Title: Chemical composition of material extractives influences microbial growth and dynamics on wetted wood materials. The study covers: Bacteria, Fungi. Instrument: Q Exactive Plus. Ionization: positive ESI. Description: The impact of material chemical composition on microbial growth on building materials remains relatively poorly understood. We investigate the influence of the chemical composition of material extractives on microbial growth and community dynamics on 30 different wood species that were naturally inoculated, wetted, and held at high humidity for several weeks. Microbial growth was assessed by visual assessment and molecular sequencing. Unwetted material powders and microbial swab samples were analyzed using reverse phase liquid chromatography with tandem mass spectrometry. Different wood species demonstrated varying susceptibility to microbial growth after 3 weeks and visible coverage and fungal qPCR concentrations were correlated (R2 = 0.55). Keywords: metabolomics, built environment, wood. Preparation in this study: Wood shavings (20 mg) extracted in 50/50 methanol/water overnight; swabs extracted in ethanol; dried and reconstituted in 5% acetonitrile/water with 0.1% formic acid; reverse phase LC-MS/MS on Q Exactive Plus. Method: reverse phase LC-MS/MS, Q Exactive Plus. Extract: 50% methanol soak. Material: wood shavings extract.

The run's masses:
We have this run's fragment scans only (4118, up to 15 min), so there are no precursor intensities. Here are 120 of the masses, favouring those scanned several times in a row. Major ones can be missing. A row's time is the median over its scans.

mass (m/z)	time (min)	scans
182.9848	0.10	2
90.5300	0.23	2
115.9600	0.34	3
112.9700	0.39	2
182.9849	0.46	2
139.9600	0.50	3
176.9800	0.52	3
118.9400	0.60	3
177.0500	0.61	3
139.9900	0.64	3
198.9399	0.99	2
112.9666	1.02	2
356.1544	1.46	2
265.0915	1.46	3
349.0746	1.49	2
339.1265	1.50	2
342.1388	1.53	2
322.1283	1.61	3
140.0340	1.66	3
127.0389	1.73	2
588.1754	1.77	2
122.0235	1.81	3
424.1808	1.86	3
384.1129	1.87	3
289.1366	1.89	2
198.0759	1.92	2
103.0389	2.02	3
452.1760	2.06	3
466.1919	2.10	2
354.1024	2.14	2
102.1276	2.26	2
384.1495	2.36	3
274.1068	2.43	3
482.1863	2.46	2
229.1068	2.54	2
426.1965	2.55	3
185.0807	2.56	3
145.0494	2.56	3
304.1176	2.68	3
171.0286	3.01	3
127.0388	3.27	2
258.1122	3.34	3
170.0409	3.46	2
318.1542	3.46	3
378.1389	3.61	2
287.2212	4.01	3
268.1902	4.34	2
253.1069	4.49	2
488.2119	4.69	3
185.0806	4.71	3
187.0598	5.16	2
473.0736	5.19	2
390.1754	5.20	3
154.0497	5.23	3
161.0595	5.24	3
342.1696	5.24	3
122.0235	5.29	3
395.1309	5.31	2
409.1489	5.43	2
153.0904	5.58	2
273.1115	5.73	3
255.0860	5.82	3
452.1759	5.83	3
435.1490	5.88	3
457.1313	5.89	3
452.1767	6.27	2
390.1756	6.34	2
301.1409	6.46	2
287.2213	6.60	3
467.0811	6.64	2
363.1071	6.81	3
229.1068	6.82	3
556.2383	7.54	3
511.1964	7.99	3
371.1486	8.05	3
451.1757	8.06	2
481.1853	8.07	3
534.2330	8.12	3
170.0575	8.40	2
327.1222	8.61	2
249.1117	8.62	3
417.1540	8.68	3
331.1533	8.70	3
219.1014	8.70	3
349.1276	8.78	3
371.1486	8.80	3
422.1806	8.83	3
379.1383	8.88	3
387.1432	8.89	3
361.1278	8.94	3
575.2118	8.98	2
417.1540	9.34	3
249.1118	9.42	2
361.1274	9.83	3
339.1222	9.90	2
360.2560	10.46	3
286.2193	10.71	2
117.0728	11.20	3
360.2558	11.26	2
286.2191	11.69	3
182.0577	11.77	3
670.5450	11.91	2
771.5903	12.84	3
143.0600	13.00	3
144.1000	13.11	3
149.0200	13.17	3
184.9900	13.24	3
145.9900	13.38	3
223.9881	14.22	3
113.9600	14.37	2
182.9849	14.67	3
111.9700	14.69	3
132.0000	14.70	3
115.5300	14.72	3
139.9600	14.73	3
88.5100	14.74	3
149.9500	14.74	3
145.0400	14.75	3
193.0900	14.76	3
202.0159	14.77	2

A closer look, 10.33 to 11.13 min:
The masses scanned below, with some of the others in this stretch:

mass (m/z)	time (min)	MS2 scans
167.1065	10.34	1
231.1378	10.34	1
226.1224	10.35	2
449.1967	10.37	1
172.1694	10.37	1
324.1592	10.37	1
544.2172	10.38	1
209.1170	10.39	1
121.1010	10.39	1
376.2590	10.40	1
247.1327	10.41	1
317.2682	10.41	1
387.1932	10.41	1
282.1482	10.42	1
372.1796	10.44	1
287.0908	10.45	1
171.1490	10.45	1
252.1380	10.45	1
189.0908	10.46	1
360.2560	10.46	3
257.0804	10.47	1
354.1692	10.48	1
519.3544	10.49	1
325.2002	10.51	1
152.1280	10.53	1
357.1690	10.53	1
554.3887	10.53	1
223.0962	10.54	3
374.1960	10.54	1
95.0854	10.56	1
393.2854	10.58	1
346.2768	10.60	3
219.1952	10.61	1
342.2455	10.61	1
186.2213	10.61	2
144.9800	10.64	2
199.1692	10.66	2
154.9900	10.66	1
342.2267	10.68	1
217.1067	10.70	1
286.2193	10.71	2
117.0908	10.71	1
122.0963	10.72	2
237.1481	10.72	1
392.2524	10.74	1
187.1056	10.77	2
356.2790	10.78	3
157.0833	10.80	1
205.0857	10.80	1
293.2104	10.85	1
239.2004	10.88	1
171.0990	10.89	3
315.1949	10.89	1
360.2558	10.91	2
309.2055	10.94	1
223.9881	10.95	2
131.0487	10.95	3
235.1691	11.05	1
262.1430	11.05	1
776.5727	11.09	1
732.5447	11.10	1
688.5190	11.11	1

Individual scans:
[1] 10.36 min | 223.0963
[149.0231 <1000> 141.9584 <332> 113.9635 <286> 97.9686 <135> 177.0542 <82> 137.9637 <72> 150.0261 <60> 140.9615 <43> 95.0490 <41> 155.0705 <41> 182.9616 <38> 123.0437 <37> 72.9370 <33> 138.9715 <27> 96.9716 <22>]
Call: [M+H]+ of C12H14O4; best candidate, uncertain: Diethyl phthalate, CCOC(=O)c1ccccc1C(=O)OCC. Estimated probability 0.58. Class: Benzene and substituted derivatives.
Assigned peaks:
95.0490 C6H7O+ (C6H8O3 lost)
149.0231 C8H5O3+ (C4H10O lost)
155.0705 C8H11O3+ (C4H4O lost)
177.0542 C10H9O3+ (C2H6O lost)
Candidates for C12H14O4 [M+H]+, with the chance of each:
Diethyl phthalate, CCOC(=O)c1ccccc1C(=O)OCC, p=0.58
something else, p=0.42

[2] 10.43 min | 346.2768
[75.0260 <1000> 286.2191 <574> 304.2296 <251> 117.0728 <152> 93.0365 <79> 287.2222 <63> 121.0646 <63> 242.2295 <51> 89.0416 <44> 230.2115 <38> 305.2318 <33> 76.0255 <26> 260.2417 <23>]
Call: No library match. Formula candidates: C19H40NO2S+, score 0.39. Precursor loses C3H6 to 304.2296. Fragments with one fitting formula: 121.0646 C8H9O+.

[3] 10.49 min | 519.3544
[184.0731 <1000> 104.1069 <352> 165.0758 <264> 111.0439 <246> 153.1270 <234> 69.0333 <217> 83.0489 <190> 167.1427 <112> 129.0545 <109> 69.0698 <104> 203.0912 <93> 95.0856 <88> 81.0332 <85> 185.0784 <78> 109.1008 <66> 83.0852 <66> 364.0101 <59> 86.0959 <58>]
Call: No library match. No formula scored well. Fragments with one fitting formula: 167.1427 C11H19O+, 165.0758 C6H13O5+, 153.1270 C10H17O+, 129.0545 C6H9O3+, 111.0439 C6H7O2+, 109.1008 C8H13+, 104.1069 C5H14NO+, 95.0856 C7H11+, 86.0959 C5H12N+, 83.0852 C6H11+, 83.0489 C5H7O+, 81.0332 C5H5O+, 69.0698 C5H9+, 69.0333 C4H5O+. Possible markers: 104.1069 (choline).

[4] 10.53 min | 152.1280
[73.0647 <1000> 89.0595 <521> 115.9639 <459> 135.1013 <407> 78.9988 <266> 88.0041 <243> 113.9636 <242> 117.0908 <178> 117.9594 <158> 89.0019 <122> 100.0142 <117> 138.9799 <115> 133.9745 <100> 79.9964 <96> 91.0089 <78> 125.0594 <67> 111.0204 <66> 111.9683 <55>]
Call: [M+NH4]+ of C6H14O3; best candidate, uncertain: 2-(2-Ethoxyethoxy)ethanol, CCOCCOCCO. Estimated probability 0.58. Class: Organooxygen compounds.
Assigned peaks:
73.0647 C4H9O+
89.0595 C4H9O2+
117.0908 C6H13O2+ (H2O + NH3 lost)
135.1013 C6H15O3+ (NH3 lost)
Candidates for C6H14O3 [M+NH4]+, with the chance of each:
2-(2-Ethoxyethoxy)ethanol, CCOCCOCCO, p=0.58
something else, p=0.42

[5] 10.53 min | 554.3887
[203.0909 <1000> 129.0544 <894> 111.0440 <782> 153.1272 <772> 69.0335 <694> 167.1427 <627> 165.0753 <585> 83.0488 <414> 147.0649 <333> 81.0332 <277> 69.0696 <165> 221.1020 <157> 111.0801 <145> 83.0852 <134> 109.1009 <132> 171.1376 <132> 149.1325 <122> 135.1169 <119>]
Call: Best ion formula, uncertain: C27H56NO10+. Estimated probability 0.51.
Assigned peaks:
69.0335 C4H5O+
69.0696 C5H9+
81.0332 C5H5O+
83.0488 C5H7O+
83.0852 C6H11+
109.1009 C8H13+
111.0440 C6H7O2+
111.0801 C7H11O+
129.0544 C6H9O3+
135.1169 C10H15+
147.0649 C6H11O4+
149.1325 C11H17+
153.1272 C10H17O+
165.0753 C6H13O5+
167.1427 C11H19O+
171.1376 C10H19O2+
203.0909 C9H15O5+
221.1020 C9H17O6+

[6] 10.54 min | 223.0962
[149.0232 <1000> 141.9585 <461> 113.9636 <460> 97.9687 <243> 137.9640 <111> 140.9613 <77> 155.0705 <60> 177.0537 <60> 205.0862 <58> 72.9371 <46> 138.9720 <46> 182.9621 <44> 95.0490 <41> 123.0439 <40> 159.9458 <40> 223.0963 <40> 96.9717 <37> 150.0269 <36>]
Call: [M+H]+ of C12H14O4; best candidate, uncertain: Diethyl phthalate, CCOC(=O)c1ccccc1C(=O)OCC. Some main peaks are unassigned, so the spectrum may be mixed.

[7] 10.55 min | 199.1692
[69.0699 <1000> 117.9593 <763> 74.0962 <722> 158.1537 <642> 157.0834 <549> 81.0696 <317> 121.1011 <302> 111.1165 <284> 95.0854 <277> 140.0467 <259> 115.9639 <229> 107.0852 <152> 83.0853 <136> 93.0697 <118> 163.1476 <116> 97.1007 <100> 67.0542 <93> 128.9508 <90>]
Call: Ion C12H23O2+, likely [M+H]+ of C12H22O2; structure open. Some main peaks are unassigned, so the spectrum may be mixed.

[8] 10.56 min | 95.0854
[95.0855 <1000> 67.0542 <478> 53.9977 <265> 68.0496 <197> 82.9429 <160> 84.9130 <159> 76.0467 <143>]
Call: Best ion formula, uncertain: C7H11+.

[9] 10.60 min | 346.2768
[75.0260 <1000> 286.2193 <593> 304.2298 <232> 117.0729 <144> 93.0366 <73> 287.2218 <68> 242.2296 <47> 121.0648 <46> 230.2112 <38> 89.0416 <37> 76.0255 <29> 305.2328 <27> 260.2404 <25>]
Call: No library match. Formula candidates: C19H40NO2S+, score 0.80. Top candidate: [M+H]+ of C19H39NO2S. If C19H40NO2S+: assigned ions: 304.2298 C16H34NO2S+, 286.2193 C16H32NOS+, 121.0648 C8H9O+, 117.0729 C6H13S+, 93.0366 C3H9OS+, 75.0260 C3H7S+. Precursor loses C3H6 to 304.2298.

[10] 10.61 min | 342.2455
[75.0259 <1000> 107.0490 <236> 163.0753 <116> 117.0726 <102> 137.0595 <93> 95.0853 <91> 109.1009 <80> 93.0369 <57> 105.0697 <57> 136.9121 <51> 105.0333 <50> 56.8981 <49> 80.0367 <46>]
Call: Best formula C19H35NO2S as [M+H]+; not identified further.
Assigned peaks:
75.0259 C3H7S+
93.0369 C3H9OS+
95.0853 C7H11+
105.0333 C7H5O+
105.0697 C8H9+
107.0490 C7H7O+
109.1009 C8H13+
117.0726 C6H13S+
137.0595 C8H9O2+
163.0753 C10H11O2+

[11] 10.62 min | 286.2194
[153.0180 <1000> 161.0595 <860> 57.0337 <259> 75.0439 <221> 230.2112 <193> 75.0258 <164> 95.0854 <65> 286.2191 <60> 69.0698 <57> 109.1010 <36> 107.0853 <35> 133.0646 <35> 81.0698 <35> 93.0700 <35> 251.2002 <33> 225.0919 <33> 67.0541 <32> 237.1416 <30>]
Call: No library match. No formula scored well. Fragments with one fitting formula: 95.0854 C7H11+, 75.0439 C3H7O2+, 69.0698 C5H9+, 57.0337 C3H5O+.

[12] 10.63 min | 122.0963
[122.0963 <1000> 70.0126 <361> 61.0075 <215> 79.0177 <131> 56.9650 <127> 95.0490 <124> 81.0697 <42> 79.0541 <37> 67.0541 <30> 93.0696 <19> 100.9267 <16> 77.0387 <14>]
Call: Best ion formula, uncertain: C8H12N+. Another ion of the same compound would help confirm this.

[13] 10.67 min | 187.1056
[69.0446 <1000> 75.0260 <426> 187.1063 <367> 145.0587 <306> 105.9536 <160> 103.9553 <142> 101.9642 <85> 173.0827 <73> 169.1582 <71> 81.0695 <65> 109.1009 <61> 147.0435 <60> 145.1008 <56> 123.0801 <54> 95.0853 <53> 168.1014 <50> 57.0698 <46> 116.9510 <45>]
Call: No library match. No formula scored well. Precursor loses C3H6 to 145.0587. Fragments with one fitting formula: 81.0695 C6H9+, 69.0446 C3H5N2+.

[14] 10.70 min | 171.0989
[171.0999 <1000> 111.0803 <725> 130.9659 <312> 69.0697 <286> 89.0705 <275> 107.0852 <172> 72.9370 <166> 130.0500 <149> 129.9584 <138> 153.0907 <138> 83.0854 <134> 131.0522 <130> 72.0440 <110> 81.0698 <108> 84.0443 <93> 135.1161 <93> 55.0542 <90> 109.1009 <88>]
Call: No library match. No formula scored well.

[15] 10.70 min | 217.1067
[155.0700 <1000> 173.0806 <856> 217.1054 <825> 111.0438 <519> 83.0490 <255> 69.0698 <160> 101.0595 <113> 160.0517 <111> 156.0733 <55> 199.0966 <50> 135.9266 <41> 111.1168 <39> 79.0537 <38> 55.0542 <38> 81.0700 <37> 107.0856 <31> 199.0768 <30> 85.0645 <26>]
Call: [M+H]+ of C10H16O5; best candidate, uncertain: Lactone G (AA-DEG), O=C1CCCCC(=O)OCCOCCO1. Estimated probability 0.66.
Assigned peaks:
69.0698 C5H9+ (C5H8O5 lost)
83.0490 C5H7O+ (C5H10O4 lost)
101.0595 C5H9O2+ (C5H8O3 lost)
111.0438 C6H7O2+ (C4H10O3 lost)
155.0700 C8H11O3+ (C2H6O2 lost)
173.0806 C8H13O4+ (C2H4O lost)
199.0966 C10H15O4+ (H2O lost)
217.1054 C10H17O5+ (precursor)
Candidates, with the chance of each:
Lactone G (AA-DEG), O=C1CCCCC(=O)OCCOCCO1 as [M+H]+, p=0.66
bis(2-hydroxyethyl) hexanedioate, O=C(CCCCC(=O)OCCO)OCCO as [M+H-H2O]+, p=0.07
6-[2-(2-hydroxyethoxy)ethoxy]-6-oxohexanoic acid, O=C(O)CCCCC(=O)OCCOCCO as [M+H-H2O]+, p=0.06
something else, p=0.21

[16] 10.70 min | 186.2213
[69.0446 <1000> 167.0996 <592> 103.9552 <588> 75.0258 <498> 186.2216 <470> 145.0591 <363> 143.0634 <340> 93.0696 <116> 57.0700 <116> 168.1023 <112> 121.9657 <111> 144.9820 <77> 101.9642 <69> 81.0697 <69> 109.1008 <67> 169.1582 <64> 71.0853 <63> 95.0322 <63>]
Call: Best ion formula, uncertain: C12H28N+. A better scan would help confirm this. Some main peaks are unassigned, so the spectrum may be mixed.

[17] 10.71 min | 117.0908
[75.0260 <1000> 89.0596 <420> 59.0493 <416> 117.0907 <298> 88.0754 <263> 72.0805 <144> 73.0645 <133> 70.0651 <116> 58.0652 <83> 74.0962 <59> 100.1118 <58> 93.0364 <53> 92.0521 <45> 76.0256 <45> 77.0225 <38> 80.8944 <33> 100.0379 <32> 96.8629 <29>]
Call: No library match. No formula scored well. Precursor loses C2H4 to 89.0596. Fragments with one fitting formula: 89.0596 C4H9O2+, 88.0754 C4H10NO+, 73.0645 C4H9O+, 72.0805 C4H10N+, 70.0651 C4H8N+, 59.0493 C3H7O+, 58.0652 C3H8N+. Possible markers: 89.0596 (polyethylene glycol unit).

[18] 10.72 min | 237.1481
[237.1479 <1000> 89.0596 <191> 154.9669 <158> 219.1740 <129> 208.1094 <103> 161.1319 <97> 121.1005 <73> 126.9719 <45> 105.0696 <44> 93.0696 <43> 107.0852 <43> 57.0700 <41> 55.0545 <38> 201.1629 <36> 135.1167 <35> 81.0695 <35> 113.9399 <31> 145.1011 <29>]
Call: Ion C14H21O3+, likely [M+H]+ of C14H20O3; structure open. Estimated probability 0.85.
Assigned peaks:
55.0545 C4H7+ (C10H14O3 lost)
57.0700 C4H9+ (C10H12O3 lost)
81.0695 C6H9+ (C8H12O3 lost)
93.0696 C7H9+ (C7H12O3 lost)
105.0696 C8H9+ (C6H12O3 lost)
107.0852 C8H11+ (C6H10O3 lost)
121.1005 C9H13+ (C5H8O3 lost)
135.1167 C10H15+ (C4H6O3 lost)
145.1011 C11H13+ (C3H8O3 lost)
161.1319 C12H17+ (C2H4O3 lost)
208.1094 C12H16O3+•
237.1479 C14H21O3+ (precursor)

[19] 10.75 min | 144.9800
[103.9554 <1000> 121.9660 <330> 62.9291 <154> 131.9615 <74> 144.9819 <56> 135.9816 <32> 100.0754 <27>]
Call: Reads as inorganic or metal-containing ion. Estimated probability 0.80.

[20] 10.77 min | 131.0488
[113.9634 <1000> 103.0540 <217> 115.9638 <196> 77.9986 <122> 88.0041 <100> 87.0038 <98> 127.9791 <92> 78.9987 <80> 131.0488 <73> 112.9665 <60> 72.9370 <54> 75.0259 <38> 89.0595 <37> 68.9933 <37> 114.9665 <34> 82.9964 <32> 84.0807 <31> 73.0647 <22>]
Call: Ion formula C9H7O+; adduct and structure open. May be an in-source fragment. Some main peaks are unassigned, so the spectrum may be mixed.

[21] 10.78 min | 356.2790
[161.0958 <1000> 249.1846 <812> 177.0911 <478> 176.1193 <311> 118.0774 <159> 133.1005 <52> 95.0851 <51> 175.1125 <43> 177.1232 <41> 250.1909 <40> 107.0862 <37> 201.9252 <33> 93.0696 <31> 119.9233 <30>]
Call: [M+NH4]+ of C20H34O4; best candidate, uncertain: 1,4-bis(2-tert-butylperoxypropan-2-yl)benzene, CC(C)(C)OOC(C)(C)c1ccc(C(C)(C)OOC(C)(C)C)cc1. Estimated probability 0.56.
Assigned peaks:
95.0851 C7H11+
118.0774 C9H10+•
133.1005 C10H13+
161.0958 C11H13O+
176.1193 C12H16O+•
177.0911 C11H13O2+
Candidates for C20H34O4 [M+NH4]+, with the chance of each:
1,4-bis(2-tert-butylperoxypropan-2-yl)benzene, CC(C)(C)OOC(C)(C)c1ccc(C(C)(C)OOC(C)(C)C)cc1, p=0.56
something else, p=0.44

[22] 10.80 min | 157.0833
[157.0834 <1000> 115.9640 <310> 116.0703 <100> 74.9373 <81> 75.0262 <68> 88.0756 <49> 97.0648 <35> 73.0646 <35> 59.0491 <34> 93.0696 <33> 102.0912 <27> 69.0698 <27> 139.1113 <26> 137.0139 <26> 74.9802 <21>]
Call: Best ion formula, uncertain: C6H14NaO3+. This spectrum alone may not be enough to confirm it.

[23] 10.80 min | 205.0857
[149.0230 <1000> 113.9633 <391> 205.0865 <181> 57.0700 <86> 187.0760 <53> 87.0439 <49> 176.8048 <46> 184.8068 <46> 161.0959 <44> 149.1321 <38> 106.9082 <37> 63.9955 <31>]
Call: Ion formula C12H13O3+; adduct and structure open. Estimated probability 1.00.
Assigned peaks:
57.0700 C4H9+ (C8H4O3 lost)
87.0439 C4H7O2+ (C8H6O lost)
149.0230 C8H5O3+ (C4H8 lost)
161.0959 C11H13O+ (CO2 lost)
187.0760 C12H11O2+ (H2O lost)
205.0865 C12H13O3+ (precursor)

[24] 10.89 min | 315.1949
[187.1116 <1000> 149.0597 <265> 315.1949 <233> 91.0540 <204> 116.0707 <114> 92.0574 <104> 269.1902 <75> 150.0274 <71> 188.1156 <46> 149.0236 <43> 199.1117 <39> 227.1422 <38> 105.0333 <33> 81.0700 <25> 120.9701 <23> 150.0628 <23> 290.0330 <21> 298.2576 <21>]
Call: Ion formula C20H27O3+; adduct and structure open. Estimated probability 1.00. Class: Prenol lipids.
Assigned peaks:
91.0540 C7H7+
149.0236 C8H5O3+ (C12H22 lost)
149.0597 C9H9O2+ (C11H18O lost)
187.1116 C13H15O+ (C7H12O2 lost)
269.1902 C19H25O+ (CH2O2 lost)
315.1949 C20H27O3+ (precursor)

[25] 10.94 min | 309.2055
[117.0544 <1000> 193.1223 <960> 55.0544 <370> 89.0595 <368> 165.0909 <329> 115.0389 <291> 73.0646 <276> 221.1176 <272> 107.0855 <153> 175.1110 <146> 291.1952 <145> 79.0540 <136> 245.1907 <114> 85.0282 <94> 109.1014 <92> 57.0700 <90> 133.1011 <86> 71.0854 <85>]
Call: Best ion formula, uncertain: C18H29O4+. Estimated probability 0.90.
Assigned peaks:
55.0544 C4H7+
57.0700 C4H9+
71.0854 C5H11+
73.0646 C4H9O+
79.0540 C6H7+
85.0282 C4H5O2+
107.0855 C8H11+
109.1014 C8H13+
115.0389 C5H7O3+ (C13H22O lost)
117.0544 C5H9O3+ (C13H20O lost)
133.1011 C10H13+ (C8H16O4 lost)
165.0909 C10H13O2+ (C8H16O2 lost)
175.1110 C12H15O+ (C6H14O3 lost)
193.1223 C12H17O2+ (C6H12O2 lost)
221.1176 C13H17O3+ (C5H12O lost)
291.1952 C18H27O3+ (H2O lost)

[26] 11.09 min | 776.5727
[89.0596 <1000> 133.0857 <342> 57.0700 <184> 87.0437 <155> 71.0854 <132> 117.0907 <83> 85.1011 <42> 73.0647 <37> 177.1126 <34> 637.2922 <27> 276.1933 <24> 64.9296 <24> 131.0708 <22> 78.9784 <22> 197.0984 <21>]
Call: Ion C38H82NO14+, likely [M+NH4]+ of C38H78O14; structure open. Estimated probability 0.92. Class: Organooxygen compounds.
Assigned peaks:
57.0700 C4H9+
71.0854 C5H11+
85.1011 C6H13+
87.0437 C4H7O2+
89.0596 C4H9O2+
117.0907 C6H13O2+
133.0857 C6H13O3+
Candidates for C38H78O14 [M+NH4]+, with the chance of each:
CCCCCCCCCCCCOCCOCCOCCOCCOCCOCCOCCOCCOCCOCCOCCOCCOCCO, p=0.47
something else, p=0.53

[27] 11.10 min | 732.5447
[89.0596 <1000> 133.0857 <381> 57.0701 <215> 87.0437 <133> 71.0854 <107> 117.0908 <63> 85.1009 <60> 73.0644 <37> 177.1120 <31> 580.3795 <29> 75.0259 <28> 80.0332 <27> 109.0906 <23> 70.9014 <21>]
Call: Tentatively CCCCCCCCCCCCOCCOCCOCCOCCOCCOCCOCCOCCOCCOCCOCCOCCO or a related isomer (C36H74O13, [M+NH4]+). Estimated probability 0.56. Class: Organooxygen compounds.
Assigned peaks:
57.0701 C4H9+
71.0854 C5H11+
85.1009 C6H13+
87.0437 C4H7O2+
89.0596 C4H9O2+
117.0908 C6H13O2+
133.0857 C6H13O3+

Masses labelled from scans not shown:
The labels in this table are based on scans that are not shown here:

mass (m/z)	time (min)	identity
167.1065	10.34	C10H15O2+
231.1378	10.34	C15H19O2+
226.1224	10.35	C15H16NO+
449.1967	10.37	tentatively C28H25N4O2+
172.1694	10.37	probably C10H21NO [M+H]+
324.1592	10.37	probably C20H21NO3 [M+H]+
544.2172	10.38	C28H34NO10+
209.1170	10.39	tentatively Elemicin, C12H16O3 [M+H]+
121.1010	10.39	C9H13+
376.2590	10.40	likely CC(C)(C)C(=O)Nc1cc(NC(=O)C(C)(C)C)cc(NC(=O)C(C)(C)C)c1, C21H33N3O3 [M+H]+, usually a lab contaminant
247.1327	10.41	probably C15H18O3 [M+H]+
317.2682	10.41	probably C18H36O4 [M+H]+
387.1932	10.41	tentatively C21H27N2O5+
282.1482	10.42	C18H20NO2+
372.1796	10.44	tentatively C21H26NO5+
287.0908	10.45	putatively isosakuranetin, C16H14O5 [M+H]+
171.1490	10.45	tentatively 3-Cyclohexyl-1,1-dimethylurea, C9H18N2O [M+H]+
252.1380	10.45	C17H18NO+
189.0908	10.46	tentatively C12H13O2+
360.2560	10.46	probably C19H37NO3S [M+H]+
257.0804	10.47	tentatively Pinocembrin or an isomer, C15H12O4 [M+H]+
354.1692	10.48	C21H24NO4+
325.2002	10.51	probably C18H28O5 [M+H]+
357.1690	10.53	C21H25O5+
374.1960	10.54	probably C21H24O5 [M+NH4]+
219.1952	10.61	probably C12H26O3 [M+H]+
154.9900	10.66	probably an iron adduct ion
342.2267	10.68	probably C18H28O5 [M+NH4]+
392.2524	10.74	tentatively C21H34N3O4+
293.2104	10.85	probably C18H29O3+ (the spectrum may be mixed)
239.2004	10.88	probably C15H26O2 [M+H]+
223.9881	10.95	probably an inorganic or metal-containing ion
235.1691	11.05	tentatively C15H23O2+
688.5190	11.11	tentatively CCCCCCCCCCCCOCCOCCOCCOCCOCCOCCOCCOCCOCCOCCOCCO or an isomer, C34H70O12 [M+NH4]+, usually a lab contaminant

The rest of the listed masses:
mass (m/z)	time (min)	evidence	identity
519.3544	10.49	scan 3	unknown
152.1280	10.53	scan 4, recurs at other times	tentatively 2-(2-Ethoxyethoxy)ethanol, C6H14O3 [M+NH4]+, usually a lab contaminant (perhaps background, or a peak's tail)
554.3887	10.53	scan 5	tentatively C27H56NO10+
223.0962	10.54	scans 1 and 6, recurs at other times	tentatively Diethyl phthalate, C12H14O4 [M+H]+, usually a lab contaminant (perhaps background, or a peak's tail)
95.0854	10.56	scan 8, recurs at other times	tentatively C7H11+ (perhaps background, or a peak's tail)
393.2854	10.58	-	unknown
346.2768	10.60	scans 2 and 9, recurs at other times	unknown (perhaps background, or a peak's tail)
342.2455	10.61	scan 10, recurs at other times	probably C19H35NO2S [M+H]+ (perhaps background, or a peak's tail)
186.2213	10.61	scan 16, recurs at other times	tentatively C12H28N+ (the spectrum may be mixed) (perhaps background, or a peak's tail)
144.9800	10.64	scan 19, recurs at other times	probably an inorganic or metal-containing ion (perhaps background, or a peak's tail)
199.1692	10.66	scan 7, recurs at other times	probably C12H22O2 [M+H]+ (the spectrum may be mixed) (perhaps background, or a peak's tail)
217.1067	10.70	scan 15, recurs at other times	tentatively Lactone G (AA-DEG), C10H16O5 [M+H]+, usually a lab contaminant (perhaps background, or a peak's tail)
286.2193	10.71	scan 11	unknown
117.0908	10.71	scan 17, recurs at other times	unknown (perhaps background, or a peak's tail)
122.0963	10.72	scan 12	tentatively C8H12N+
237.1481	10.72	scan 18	probably C14H20O3 [M+H]+
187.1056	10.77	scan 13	unknown
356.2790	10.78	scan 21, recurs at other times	tentatively 1,4-bis(2-tert-butylperoxypropan-2-yl)benzene, C20H34O4 [M+NH4]+, usually a lab contaminant (perhaps background, or a peak's tail)
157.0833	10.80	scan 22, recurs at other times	tentatively C6H14NaO3+ (perhaps background, or a peak's tail)
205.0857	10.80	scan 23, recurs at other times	C12H13O3+ (perhaps background, or a peak's tail)
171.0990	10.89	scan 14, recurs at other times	unknown (perhaps background, or a peak's tail)
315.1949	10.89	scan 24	C20H27O3+
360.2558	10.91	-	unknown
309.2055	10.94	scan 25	tentatively C18H29O4+
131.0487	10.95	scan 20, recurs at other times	probably C9H7O+ (the spectrum may be mixed) (perhaps background, or a peak's tail)
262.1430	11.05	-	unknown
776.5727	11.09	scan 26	probably C38H78O14 [M+NH4]+, in a PEG-type series, so probably a contaminant
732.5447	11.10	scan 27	tentatively CCCCCCCCCCCCOCCOCCOCCOCCOCCOCCOCCOCCOCCOCCOCCOCCO or an isomer, C36H74O13 [M+NH4]+, usually a lab contaminant